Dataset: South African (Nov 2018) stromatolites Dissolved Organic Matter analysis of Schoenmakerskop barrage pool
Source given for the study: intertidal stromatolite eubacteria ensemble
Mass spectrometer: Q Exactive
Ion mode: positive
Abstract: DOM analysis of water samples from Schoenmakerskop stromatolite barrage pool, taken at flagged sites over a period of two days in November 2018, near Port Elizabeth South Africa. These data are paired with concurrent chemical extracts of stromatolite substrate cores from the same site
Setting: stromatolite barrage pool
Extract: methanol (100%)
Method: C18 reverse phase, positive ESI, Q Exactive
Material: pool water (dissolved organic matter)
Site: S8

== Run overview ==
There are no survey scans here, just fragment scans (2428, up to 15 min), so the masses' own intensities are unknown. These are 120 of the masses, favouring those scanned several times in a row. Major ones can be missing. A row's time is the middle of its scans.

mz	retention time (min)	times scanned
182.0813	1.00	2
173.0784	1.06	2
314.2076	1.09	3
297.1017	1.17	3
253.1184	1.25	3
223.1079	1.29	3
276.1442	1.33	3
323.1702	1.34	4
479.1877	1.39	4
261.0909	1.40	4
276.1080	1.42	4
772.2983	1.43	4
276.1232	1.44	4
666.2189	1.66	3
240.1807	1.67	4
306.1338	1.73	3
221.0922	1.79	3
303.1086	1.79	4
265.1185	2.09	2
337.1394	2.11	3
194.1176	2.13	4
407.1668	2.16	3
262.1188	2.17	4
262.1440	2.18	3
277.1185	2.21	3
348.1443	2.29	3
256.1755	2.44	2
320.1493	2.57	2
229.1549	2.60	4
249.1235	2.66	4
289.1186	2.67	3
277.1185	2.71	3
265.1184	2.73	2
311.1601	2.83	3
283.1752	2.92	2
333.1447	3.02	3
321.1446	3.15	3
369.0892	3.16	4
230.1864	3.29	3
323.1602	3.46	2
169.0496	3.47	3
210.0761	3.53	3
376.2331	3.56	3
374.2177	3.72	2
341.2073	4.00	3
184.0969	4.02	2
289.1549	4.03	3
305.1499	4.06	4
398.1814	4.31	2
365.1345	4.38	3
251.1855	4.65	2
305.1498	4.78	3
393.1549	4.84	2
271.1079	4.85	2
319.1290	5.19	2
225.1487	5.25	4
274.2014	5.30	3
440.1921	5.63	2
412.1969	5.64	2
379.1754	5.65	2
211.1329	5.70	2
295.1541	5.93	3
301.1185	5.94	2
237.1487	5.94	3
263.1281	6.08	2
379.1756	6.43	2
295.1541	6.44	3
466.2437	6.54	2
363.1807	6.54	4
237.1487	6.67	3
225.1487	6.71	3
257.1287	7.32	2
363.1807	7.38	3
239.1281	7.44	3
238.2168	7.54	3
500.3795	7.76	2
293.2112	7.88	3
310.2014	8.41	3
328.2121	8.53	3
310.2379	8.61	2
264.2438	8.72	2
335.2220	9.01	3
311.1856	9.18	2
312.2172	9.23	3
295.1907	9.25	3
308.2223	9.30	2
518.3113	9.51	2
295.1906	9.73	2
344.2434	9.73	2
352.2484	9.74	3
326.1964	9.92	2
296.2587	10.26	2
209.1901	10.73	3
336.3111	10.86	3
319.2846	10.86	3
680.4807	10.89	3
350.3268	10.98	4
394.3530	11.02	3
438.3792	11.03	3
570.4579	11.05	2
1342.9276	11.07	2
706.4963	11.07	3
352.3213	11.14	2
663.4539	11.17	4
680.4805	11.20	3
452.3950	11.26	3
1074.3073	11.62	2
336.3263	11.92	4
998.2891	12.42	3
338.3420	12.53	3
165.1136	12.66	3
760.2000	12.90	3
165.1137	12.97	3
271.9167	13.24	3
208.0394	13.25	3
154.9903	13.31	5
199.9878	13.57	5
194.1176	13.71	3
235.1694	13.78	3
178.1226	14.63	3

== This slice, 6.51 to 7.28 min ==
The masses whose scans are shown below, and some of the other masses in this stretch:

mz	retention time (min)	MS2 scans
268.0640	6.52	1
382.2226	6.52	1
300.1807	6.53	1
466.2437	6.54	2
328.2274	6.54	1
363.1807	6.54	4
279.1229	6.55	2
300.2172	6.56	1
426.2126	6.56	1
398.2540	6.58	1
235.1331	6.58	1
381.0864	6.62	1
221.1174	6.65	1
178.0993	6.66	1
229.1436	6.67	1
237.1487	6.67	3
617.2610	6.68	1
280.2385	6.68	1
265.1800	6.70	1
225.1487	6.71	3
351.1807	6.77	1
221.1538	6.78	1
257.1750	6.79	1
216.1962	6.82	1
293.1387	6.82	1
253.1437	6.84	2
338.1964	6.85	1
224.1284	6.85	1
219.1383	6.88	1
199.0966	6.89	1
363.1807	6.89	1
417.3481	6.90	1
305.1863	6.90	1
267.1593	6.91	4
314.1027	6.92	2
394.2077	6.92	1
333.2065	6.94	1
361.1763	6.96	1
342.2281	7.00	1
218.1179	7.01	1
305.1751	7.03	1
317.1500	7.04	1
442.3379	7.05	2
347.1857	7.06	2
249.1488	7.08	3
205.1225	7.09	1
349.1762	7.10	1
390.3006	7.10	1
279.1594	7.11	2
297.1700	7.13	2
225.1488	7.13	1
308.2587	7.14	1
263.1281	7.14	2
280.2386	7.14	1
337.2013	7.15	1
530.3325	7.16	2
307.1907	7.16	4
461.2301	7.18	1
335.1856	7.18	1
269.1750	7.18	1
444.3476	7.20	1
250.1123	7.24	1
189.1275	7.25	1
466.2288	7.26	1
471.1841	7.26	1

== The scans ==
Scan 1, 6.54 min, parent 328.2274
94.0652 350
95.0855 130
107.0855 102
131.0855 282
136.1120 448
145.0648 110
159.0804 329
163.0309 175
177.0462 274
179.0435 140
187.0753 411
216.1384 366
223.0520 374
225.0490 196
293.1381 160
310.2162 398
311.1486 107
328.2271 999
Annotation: C21H30NO2+; most likely C21H29NO2 as [M+H]+. No structure assigned. (p = 0.73).
Peak formulas, by exact mass: 94.0652 = C6H8N+; 95.0855 = C7H11+; 107.0855 = C8H11+; 131.0855 = C10H11+; 136.1120 = C9H14N+; 145.0648 = C10H9O+; 159.0804 = C11H11O+; 187.0753 = C12H11O2+; 216.1384 = C14H18NO+; 310.2162 = C21H28NO+; 328.2271 = C21H30NO2+ precursor

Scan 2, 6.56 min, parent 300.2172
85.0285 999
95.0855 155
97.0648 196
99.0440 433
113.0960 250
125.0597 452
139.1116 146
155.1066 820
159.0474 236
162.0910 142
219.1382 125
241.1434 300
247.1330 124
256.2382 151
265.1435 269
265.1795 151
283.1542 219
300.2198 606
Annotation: Neutral losses: H2O + NH3 to 265.1795, C3H9N to 241.1434. Ranked ion formulas (unconfirmed): C16H30NO4+, score 0.53. If C16H30NO4+: peaks explained: 265.1795 C16H25O3+, 241.1434 C13H21O4+, 219.1382 C14H19O2+, 162.0910 C10H12NO+, 155.1066 C9H15O2+, 139.1116 C9H15O+, 125.0597 C7H9O2+, 113.0960 C7H13O+, 99.0440 C5H7O2+, 97.0648 C6H9O+, 95.0855 C7H11+, 85.0285 C4H5O2+. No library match.

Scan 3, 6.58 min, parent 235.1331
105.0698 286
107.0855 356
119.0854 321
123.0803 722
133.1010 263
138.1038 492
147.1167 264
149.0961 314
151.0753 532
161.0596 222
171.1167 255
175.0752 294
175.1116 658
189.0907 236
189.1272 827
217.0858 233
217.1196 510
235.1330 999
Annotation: Neutral losses: CH2O2 to 189.1272, C2H6O to 189.0907, C2H4O2 to 175.1116, CH2O2 + H2O to 171.1167. Low-mass fragments fit 171.1167 C13H15+, 149.0961 C10H13O+, 147.1167 C11H15+, 123.0803 C8H11O+, 119.0854 C9H11+, 107.0855 C8H11+, 105.0698 C8H9+. Formula: undetermined. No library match.

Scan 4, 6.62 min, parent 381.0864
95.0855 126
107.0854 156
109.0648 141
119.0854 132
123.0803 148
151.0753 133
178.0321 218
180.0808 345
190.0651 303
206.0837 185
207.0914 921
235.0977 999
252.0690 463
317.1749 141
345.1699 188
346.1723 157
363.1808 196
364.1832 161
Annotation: C18H14ClN6O2+; most likely C18H13ClN6O2 as [M+H]+. No structure assigned. (p = 0.89).
Peak formulas, by exact mass: 109.0648 = C7H9O+; 180.0808 = C13H10N+; 190.0651 = C14H8N+; 206.0837 = C14H10N2+•; 207.0914 = C14H11N2+; 235.0977 = C14H11N4+
Ranked candidates for C18H13ClN6O2 [M+H]+: O=C(O)c1c(Cl)ncn1Cc1ccc(-c2ccccc2-c2nn[nH]n2)cc1 (0.17); O=c1[nH]c(=O)n(Cc2ccc(-c3ccccc3-c3nn[nH]n3)cc2)cc1Cl (in silico) (0.03); not listed (0.80)

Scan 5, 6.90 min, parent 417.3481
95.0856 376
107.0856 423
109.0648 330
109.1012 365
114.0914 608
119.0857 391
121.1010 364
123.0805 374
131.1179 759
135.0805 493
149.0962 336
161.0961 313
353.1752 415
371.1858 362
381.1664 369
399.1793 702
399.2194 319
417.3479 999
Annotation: Best ion formula, uncertain: C26H45N2O2+. (p = 0.67).
Peak formulas, by exact mass: 95.0856 = C7H11+; 107.0856 = C8H11+; 109.0648 = C7H9O+; 109.1012 = C8H13+; 114.0914 = C6H12NO+; 119.0857 = C9H11+; 123.0805 = C8H11O+; 131.1179 = C6H15N2O+; 135.0805 = C9H11O+; 149.0962 = C10H13O+; 161.0961 = C11H13O+; 417.3479 = C26H45N2O2+ precursor

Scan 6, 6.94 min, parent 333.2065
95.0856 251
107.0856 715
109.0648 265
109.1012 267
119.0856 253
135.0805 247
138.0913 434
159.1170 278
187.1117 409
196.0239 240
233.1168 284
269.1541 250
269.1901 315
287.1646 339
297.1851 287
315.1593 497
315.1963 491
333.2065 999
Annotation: C20H29O4+; most likely C20H28O4 as [M+H]+. No structure assigned. (p = 0.86).
Peak formulas, by exact mass: 95.0856 = C7H11+; 107.0856 = C8H11+; 109.0648 = C7H9O+; 109.1012 = C8H13+; 119.0856 = C9H11+; 135.0805 = C9H11O+; 159.1170 = C12H15+; 187.1117 = C13H15O+; 233.1168 = C14H17O3+; 269.1541 = C18H21O2+; 269.1901 = C19H25O+; 287.1646 = C18H23O3+; 297.1851 = C20H25O2+; 315.1963 = C20H27O3+; 333.2065 = C20H29O4+ precursor

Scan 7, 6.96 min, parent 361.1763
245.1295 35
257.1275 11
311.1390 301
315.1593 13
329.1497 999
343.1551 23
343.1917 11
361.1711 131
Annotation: C19H25N2O5+; most likely C19H24N2O5 as [M+H]+. No structure assigned. (p = 0.76).
Peak formulas, by exact mass: 311.1390 = C18H19N2O3+; 329.1497 = C18H21N2O4+

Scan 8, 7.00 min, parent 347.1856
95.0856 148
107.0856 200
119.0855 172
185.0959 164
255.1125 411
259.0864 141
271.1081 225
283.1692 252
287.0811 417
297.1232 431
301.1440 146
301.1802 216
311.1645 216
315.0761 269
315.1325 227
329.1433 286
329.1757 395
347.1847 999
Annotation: Best ion formula, uncertain: C20H27O5+. (p = 0.82).
Peak formulas, by exact mass: 95.0856 = C7H11+; 107.0856 = C8H11+; 119.0855 = C9H11+; 185.0959 = C13H13O+; 283.1692 = C19H23O2+; 301.1440 = C18H21O4+; 301.1802 = C19H25O3+; 311.1645 = C20H23O3+; 329.1757 = C20H25O4+; 347.1847 = C20H27O5+ precursor

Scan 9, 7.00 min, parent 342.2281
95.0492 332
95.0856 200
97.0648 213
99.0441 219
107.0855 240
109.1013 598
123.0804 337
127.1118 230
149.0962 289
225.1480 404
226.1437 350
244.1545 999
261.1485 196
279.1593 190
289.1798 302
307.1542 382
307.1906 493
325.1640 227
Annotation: Best ion formula, uncertain: C18H32NO5+. (p = 0.81).
Peak formulas, by exact mass: 95.0492 = C6H7O+; 95.0856 = C7H11+; 97.0648 = C6H9O+; 99.0441 = C5H7O2+; 107.0855 = C8H11+; 109.1013 = C8H13+; 123.0804 = C8H11O+; 127.1118 = C8H15O+; 149.0962 = C10H13O+; 225.1480 = C13H21O3+; 226.1437 = C12H20NO3+; 244.1545 = C12H22NO4+; 261.1485 = C16H21O3+; 279.1593 = C16H23O4+; 289.1798 = C18H25O3+; 307.1906 = C18H27O4+

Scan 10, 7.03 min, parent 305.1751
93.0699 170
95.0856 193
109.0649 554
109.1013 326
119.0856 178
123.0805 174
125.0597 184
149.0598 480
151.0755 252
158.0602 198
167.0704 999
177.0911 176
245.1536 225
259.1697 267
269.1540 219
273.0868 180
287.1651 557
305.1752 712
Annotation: The ion is C18H25O4+. (p = 0.99).
Peak formulas, by exact mass: 93.0699 = C7H9+; 95.0856 = C7H11+; 109.0649 = C7H9O+; 109.1013 = C8H13+; 119.0856 = C9H11+; 123.0805 = C8H11O+; 125.0597 = C7H9O2+; 149.0598 = C9H9O2+; 151.0755 = C9H11O2+; 167.0704 = C9H11O3+; 177.0911 = C11H13O2+; 245.1536 = C16H21O2+; 259.1697 = C17H23O2+; 269.1540 = C18H21O2+; 305.1752 = C18H25O4+ precursor

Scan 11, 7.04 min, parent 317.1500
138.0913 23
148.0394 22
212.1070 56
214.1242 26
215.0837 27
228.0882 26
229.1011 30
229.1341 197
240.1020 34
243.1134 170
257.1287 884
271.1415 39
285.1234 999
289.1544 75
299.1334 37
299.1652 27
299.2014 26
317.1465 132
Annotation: The ion is C17H21N2O4+. (p = 0.99).
Peak formulas, by exact mass: 212.1070 = C14H14NO+; 229.1341 = C14H17N2O+; 243.1134 = C14H15N2O2+; 257.1287 = C15H17N2O2+; 285.1234 = C16H17N2O3+; 289.1544 = C16H21N2O3+; 317.1465 = C17H21N2O4+ precursor

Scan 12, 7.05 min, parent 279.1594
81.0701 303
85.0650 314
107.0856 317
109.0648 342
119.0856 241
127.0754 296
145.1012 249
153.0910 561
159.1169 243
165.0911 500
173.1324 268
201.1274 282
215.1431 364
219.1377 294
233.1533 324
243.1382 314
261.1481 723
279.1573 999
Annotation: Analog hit: Dihydroartemisinin | CC1CCC2C(C)C(O)OC3OC4(C)CCC1C32OO4 | [M+H-2H2O]+ | delta +30.0106 | +CH2O. Ion formula C16H23O4+. The formula is firmer than the structure.
Peak formulas, by exact mass: 81.0701 = C6H9+; 85.0650 = C5H9O+; 107.0856 = C8H11+; 109.0648 = C7H9O+; 119.0856 = C9H11+; 127.0754 = C7H11O2+; 145.1012 = C11H13+; 153.0910 = C9H13O2+; 165.0911 = C10H13O2+; 201.1274 = C14H17O+; 215.1431 = C15H19O+; 219.1377 = C14H19O2+; 233.1533 = C15H21O2+; 243.1382 = C16H19O2+; 261.1481 = C16H21O3+; 279.1573 = C16H23O4+ precursor

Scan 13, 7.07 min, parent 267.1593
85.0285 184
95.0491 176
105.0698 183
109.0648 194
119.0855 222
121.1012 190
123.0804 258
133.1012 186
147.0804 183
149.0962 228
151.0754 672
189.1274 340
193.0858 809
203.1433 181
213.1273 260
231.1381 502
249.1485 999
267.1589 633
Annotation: The ion is C15H23O4+. (p = 1.00).
Peak formulas, by exact mass: 85.0285 = C4H5O2+; 95.0491 = C6H7O+; 105.0698 = C8H9+; 109.0648 = C7H9O+; 119.0855 = C9H11+; 123.0804 = C8H11O+; 147.0804 = C10H11O+; 149.0962 = C10H13O+; 151.0754 = C9H11O2+; 189.1274 = C13H17O+; 193.0858 = C11H13O3+; 203.1433 = C14H19O+; 213.1273 = C15H17O+; 231.1381 = C15H19O2+; 249.1485 = C15H21O3+; 267.1589 = C15H23O4+ precursor

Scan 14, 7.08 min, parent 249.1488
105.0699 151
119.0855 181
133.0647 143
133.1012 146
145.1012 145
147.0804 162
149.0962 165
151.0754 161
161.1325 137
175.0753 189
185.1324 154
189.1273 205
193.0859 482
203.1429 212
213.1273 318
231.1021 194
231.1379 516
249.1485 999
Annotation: The ion is C15H21O3+. (p = 1.00).
Peak formulas, by exact mass: 105.0699 = C8H9+; 119.0855 = C9H11+; 133.0647 = C9H9O+; 145.1012 = C11H13+; 147.0804 = C10H11O+; 149.0962 = C10H13O+; 151.0754 = C9H11O2+; 161.1325 = C12H17+; 175.0753 = C11H11O2+; 185.1324 = C14H17+; 189.1273 = C13H17O+; 193.0859 = C11H13O3+; 203.1429 = C14H19O+; 213.1273 = C15H17O+; 231.1379 = C15H19O2+; 249.1485 = C15H21O3+ precursor

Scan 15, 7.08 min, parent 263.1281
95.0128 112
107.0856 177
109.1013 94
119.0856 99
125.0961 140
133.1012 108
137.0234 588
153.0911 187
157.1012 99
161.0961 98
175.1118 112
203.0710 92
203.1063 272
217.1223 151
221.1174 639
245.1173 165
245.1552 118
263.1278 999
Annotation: The ion is C15H19O4+. (p = 1.00).
Peak formulas, by exact mass: 95.0128 = C5H3O2+; 107.0856 = C8H11+; 109.1013 = C8H13+; 119.0856 = C9H11+; 125.0961 = C8H13O+; 137.0234 = C7H5O3+; 153.0911 = C9H13O2+; 157.1012 = C12H13+; 161.0961 = C11H13O+; 175.1118 = C12H15O+; 203.0710 = C12H11O3+; 203.1063 = C13H15O2+; 217.1223 = C14H17O2+; 221.1174 = C13H17O3+; 245.1173 = C15H17O3+; 263.1278 = C15H19O4+ precursor

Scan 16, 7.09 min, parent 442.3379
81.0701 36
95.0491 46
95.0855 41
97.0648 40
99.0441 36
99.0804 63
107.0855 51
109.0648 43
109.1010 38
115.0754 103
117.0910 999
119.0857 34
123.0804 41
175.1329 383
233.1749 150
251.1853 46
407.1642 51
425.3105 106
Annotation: Likely PPG (7), CC(O)COC(C)COC(C)COC(C)COC(C)COC(C)COC(C)CO or a close isomer (C21H44O8, [M+NH4]+). (p = 0.78). Class: Organooxygen compounds.
Peak formulas, by exact mass: 95.0491 = C6H7O+; 95.0855 = C7H11+; 99.0804 = C6H11O+; 107.0855 = C8H11+; 109.0648 = C7H9O+; 115.0754 = C6H11O2+; 117.0910 = C6H13O2+; 123.0804 = C8H11O+; 175.1329 = C9H19O3+; 233.1749 = C12H25O4+; 251.1853 = C12H27O5+; 425.3105 = C21H45O8+
Ranked candidates for C21H44O8 [M+NH4]+: PPG (7), CC(O)COC(C)COC(C)COC(C)COC(C)COC(C)COC(C)CO (0.43); OCCCOCCCOCCCOCCCOCCCOCCCOCCCO (0.10); CC(O)COCC(C)OCC(C)OCC(C)OCC(C)OCC(C)OCC(C)O (0.07); not listed (0.40)

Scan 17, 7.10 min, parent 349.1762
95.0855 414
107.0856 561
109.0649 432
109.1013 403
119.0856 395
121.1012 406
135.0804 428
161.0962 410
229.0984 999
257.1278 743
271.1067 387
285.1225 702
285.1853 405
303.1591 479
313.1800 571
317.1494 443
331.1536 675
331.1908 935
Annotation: C18H25N2O5+; most likely C18H24N2O5 as [M+H]+. No structure assigned. A better scan would help confirm this. (p = 0.84).
Peak formulas, by exact mass: 95.0855 = C7H11+; 107.0856 = C8H11+; 109.0649 = C7H9O+; 109.1013 = C8H13+; 119.0856 = C9H11+; 135.0804 = C9H11O+; 161.0962 = C11H13O+; 257.1278 = C15H17N2O2+; 271.1067 = C15H15N2O3+; 285.1225 = C16H17N2O3+; 317.1494 = C17H21N2O4+

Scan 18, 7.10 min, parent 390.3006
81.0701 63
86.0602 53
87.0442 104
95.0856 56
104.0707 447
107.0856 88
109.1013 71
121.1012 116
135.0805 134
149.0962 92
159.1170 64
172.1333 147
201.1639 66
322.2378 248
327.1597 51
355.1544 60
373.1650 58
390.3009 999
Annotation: C24H40NO3+; most likely C24H39NO3 as [M+H]+. No structure assigned. (p = 0.75).
Peak formulas, by exact mass: 81.0701 = C6H9+; 86.0602 = C4H8NO+; 87.0442 = C4H7O2+; 95.0856 = C7H11+; 104.0707 = C4H10NO2+; 107.0856 = C8H11+; 109.1013 = C8H13+; 135.0805 = C9H11O+; 149.0962 = C10H13O+; 159.1170 = C12H15+; 172.1333 = C9H18NO2+; 201.1639 = C15H21+; 322.2378 = C19H32NO3+; 390.3009 = C24H40NO3+ precursor

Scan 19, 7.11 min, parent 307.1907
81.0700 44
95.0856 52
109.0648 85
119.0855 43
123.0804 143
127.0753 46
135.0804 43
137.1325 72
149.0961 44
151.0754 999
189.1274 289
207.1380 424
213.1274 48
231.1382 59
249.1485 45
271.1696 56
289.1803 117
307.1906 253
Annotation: The ion is C18H27O4+. (p = 1.00).
Peak formulas, by exact mass: 81.0700 = C6H9+; 95.0856 = C7H11+; 109.0648 = C7H9O+; 119.0855 = C9H11+; 123.0804 = C8H11O+; 127.0753 = C7H11O2+; 135.0804 = C9H11O+; 137.1325 = C10H17+; 149.0961 = C10H13O+; 151.0754 = C9H11O2+; 189.1274 = C13H17O+; 207.1380 = C13H19O2+; 213.1274 = C15H17O+; 231.1382 = C15H19O2+; 249.1485 = C15H21O3+; 271.1696 = C18H23O2+; 289.1803 = C18H25O3+; 307.1906 = C18H27O4+ precursor

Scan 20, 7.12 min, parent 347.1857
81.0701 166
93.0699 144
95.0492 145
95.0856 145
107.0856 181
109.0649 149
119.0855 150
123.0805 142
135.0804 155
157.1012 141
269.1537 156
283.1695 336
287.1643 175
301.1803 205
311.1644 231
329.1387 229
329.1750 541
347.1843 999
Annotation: The ion is C20H27O5+. (p = 0.99).
Peak formulas, by exact mass: 81.0701 = C6H9+; 93.0699 = C7H9+; 95.0492 = C6H7O+; 95.0856 = C7H11+; 107.0856 = C8H11+; 109.0649 = C7H9O+; 119.0855 = C9H11+; 123.0805 = C8H11O+; 135.0804 = C9H11O+; 157.1012 = C12H13+; 269.1537 = C18H21O2+; 283.1695 = C19H23O2+; 287.1643 = C18H23O3+; 301.1803 = C19H25O3+; 311.1644 = C20H23O3+; 329.1750 = C20H25O4+; 347.1843 = C20H27O5+ precursor

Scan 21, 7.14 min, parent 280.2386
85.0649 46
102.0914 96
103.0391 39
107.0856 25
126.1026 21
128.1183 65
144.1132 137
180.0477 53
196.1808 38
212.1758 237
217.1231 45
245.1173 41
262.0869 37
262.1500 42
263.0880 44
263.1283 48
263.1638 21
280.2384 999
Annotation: The ion is C16H30N3O+. (p = 0.95).
Peak formulas, by exact mass: 85.0649 = C5H9O+; 102.0914 = C5H12NO+; 107.0856 = C8H11+; 126.1026 = C6H12N3+; 128.1183 = C6H14N3+; 144.1132 = C6H14N3O+; 196.1808 = C11H22N3+; 212.1758 = C11H22N3O+; 280.2384 = C16H30N3O+ precursor

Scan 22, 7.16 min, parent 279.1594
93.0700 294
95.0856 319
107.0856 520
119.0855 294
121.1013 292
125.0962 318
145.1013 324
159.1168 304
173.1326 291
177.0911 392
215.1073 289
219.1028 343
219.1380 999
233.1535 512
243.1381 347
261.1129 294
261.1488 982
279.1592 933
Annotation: The ion is C16H23O4+. (p = 1.00).
Peak formulas, by exact mass: 93.0700 = C7H9+; 95.0856 = C7H11+; 107.0856 = C8H11+; 119.0855 = C9H11+; 125.0962 = C8H13O+; 145.1013 = C11H13+; 159.1168 = C12H15+; 173.1326 = C13H17+; 177.0911 = C11H13O2+; 215.1073 = C14H15O2+; 219.1380 = C14H19O2+; 233.1535 = C15H21O2+; 243.1381 = C16H19O2+; 261.1488 = C16H21O3+; 279.1592 = C16H23O4+ precursor

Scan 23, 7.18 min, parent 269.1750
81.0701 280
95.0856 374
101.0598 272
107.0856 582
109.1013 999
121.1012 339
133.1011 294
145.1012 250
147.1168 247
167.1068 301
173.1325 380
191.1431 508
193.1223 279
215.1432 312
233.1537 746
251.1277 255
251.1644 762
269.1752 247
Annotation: The ion is C15H25O4+. (p = 1.00).
Peak formulas, by exact mass: 81.0701 = C6H9+; 95.0856 = C7H11+; 101.0598 = C5H9O2+; 107.0856 = C8H11+; 109.1013 = C8H13+; 145.1012 = C11H13+; 147.1168 = C11H15+; 167.1068 = C10H15O2+; 173.1325 = C13H17+; 191.1431 = C13H19O+; 193.1223 = C12H17O2+; 215.1432 = C15H19O+; 233.1537 = C15H21O2+; 251.1644 = C15H23O3+; 269.1752 = C15H25O4+ precursor

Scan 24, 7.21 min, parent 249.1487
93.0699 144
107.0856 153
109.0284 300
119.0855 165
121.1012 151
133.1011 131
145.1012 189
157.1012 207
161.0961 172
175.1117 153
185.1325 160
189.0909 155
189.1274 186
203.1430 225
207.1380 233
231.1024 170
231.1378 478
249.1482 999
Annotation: C15H21O3+; most likely C15H20O3 as [M+H]+. No structure assigned. (p = 0.81). Class: Prenol lipids.
Peak formulas, by exact mass: 93.0699 = C7H9+; 107.0856 = C8H11+; 109.0284 = C6H5O2+; 119.0855 = C9H11+; 145.1012 = C11H13+; 157.1012 = C12H13+; 161.0961 = C11H13O+; 175.1117 = C12H15O+; 185.1325 = C14H17+; 189.0909 = C12H13O2+; 189.1274 = C13H17O+; 203.1430 = C14H19O+; 207.1380 = C13H19O2+; 231.1378 = C15H19O2+; 249.1482 = C15H21O3+ precursor

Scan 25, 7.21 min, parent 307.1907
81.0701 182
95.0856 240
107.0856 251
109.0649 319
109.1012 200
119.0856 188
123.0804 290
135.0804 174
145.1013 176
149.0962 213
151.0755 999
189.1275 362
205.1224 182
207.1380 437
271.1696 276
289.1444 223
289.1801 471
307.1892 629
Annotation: The ion is C18H27O4+. (p = 0.96).
Peak formulas, by exact mass: 81.0701 = C6H9+; 95.0856 = C7H11+; 107.0856 = C8H11+; 109.0649 = C7H9O+; 109.1012 = C8H13+; 119.0856 = C9H11+; 123.0804 = C8H11O+; 135.0804 = C9H11O+; 145.1013 = C11H13+; 149.0962 = C10H13O+; 151.0755 = C9H11O2+; 189.1275 = C13H17O+; 205.1224 = C13H17O2+; 207.1380 = C13H19O2+; 271.1696 = C18H23O2+; 289.1801 = C18H25O3+; 307.1892 = C18H27O4+ precursor

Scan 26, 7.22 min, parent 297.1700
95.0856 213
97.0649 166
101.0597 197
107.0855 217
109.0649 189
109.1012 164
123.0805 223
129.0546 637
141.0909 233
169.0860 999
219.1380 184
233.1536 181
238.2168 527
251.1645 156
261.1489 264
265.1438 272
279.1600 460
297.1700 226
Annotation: The ion is C16H25O5+. (p = 0.99).
Peak formulas, by exact mass: 95.0856 = C7H11+; 97.0649 = C6H9O+; 101.0597 = C5H9O2+; 107.0855 = C8H11+; 109.0649 = C7H9O+; 109.1012 = C8H13+; 123.0805 = C8H11O+; 129.0546 = C6H9O3+; 141.0909 = C8H13O2+; 169.0860 = C9H13O3+; 219.1380 = C14H19O2+; 233.1536 = C15H21O2+; 251.1645 = C15H23O3+; 261.1489 = C16H21O3+; 265.1438 = C15H21O4+; 279.1600 = C16H23O4+; 297.1700 = C16H25O5+ precursor

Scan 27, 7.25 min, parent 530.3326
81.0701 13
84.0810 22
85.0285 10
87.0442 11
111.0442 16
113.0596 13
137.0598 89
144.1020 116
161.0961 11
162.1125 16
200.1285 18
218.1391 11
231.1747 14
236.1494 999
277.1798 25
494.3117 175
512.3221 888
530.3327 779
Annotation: Best ion formula, uncertain: C27H48NO9+. (p = 0.69).
Peak formulas, by exact mass: 137.0598 = C8H9O2+; 144.1020 = C7H14NO2+; 236.1494 = C10H22NO5+; 494.3117 = C27H44NO7+; 512.3221 = C27H46NO8+; 530.3327 = C27H48NO9+ precursor

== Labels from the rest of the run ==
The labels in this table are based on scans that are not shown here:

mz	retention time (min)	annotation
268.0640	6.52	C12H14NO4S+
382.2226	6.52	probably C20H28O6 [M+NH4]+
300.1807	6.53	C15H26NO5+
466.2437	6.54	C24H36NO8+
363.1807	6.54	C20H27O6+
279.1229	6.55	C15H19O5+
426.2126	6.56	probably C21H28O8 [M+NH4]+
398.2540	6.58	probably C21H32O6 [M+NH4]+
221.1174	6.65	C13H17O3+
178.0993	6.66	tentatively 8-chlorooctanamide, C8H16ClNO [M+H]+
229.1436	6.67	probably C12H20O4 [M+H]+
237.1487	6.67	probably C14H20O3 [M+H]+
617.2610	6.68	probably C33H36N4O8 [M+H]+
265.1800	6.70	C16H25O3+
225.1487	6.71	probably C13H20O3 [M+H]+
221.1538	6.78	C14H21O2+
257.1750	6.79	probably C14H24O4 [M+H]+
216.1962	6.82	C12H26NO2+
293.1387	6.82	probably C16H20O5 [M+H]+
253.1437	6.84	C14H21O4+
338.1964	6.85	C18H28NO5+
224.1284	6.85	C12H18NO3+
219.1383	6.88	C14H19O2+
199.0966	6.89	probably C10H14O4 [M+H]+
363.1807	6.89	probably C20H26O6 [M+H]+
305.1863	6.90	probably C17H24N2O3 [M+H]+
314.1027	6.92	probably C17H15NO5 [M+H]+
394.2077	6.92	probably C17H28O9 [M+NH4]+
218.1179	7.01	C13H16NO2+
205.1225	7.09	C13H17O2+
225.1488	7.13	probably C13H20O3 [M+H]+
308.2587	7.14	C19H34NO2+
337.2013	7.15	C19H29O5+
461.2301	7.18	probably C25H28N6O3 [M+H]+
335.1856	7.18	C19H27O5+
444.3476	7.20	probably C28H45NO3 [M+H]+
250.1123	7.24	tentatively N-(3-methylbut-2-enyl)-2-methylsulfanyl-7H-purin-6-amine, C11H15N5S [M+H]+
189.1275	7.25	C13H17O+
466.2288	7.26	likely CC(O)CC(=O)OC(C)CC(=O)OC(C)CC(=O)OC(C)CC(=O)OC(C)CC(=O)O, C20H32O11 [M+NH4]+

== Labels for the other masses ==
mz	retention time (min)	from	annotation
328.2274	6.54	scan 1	probably C21H29NO2 [M+H]+
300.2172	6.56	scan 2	unknown
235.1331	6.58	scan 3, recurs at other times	unknown (perhaps background, or a peak's tail)
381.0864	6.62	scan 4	probably C18H13ClN6O2 [M+H]+
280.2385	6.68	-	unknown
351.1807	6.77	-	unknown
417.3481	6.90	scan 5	tentatively C26H45N2O2+
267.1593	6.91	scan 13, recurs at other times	C15H23O4+ (perhaps background, or a peak's tail)
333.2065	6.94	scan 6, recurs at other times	probably C20H28O4 [M+H]+ (perhaps background, or a peak's tail)
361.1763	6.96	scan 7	probably C19H24N2O5 [M+H]+
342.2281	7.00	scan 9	tentatively C18H32NO5+
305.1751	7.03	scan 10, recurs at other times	C18H25O4+ (perhaps background, or a peak's tail)
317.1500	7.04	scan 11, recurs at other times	C17H21N2O4+ (perhaps background, or a peak's tail)
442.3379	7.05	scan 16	likely PPG (7) or an isomer, C21H44O8 [M+NH4]+, usually a lab contaminant
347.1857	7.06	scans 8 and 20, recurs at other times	tentatively C20H27O5+ (perhaps background, or a peak's tail)
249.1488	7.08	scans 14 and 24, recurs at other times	probably C15H20O3 [M+H]+ (perhaps background, or a peak's tail)
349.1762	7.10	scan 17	probably C18H24N2O5 [M+H]+
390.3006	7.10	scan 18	probably C24H39NO3 [M+H]+
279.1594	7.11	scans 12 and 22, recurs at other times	C16H23O4+ (perhaps background, or a peak's tail)
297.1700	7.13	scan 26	C16H25O5+
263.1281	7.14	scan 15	C15H19O4+
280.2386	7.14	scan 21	C16H30N3O+
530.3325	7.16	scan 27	tentatively C27H48NO9+
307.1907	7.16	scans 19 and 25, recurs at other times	C18H27O4+ (perhaps background, or a peak's tail)
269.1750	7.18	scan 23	C15H25O4+
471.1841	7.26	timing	probably [M+Na]+ of the molecule that gives 466.2288 (C20H32O11)

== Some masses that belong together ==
- At 7.26 min, 2 masses probably come from one molecule, likely CC(O)CC(=O)OC(C)CC(=O)OC(C)CC(=O)OC(C)CC(=O)OC(C)CC(=O)O (C20H32O11): 466.2288 [M+NH4]+ and 471.1841 [M+Na]+.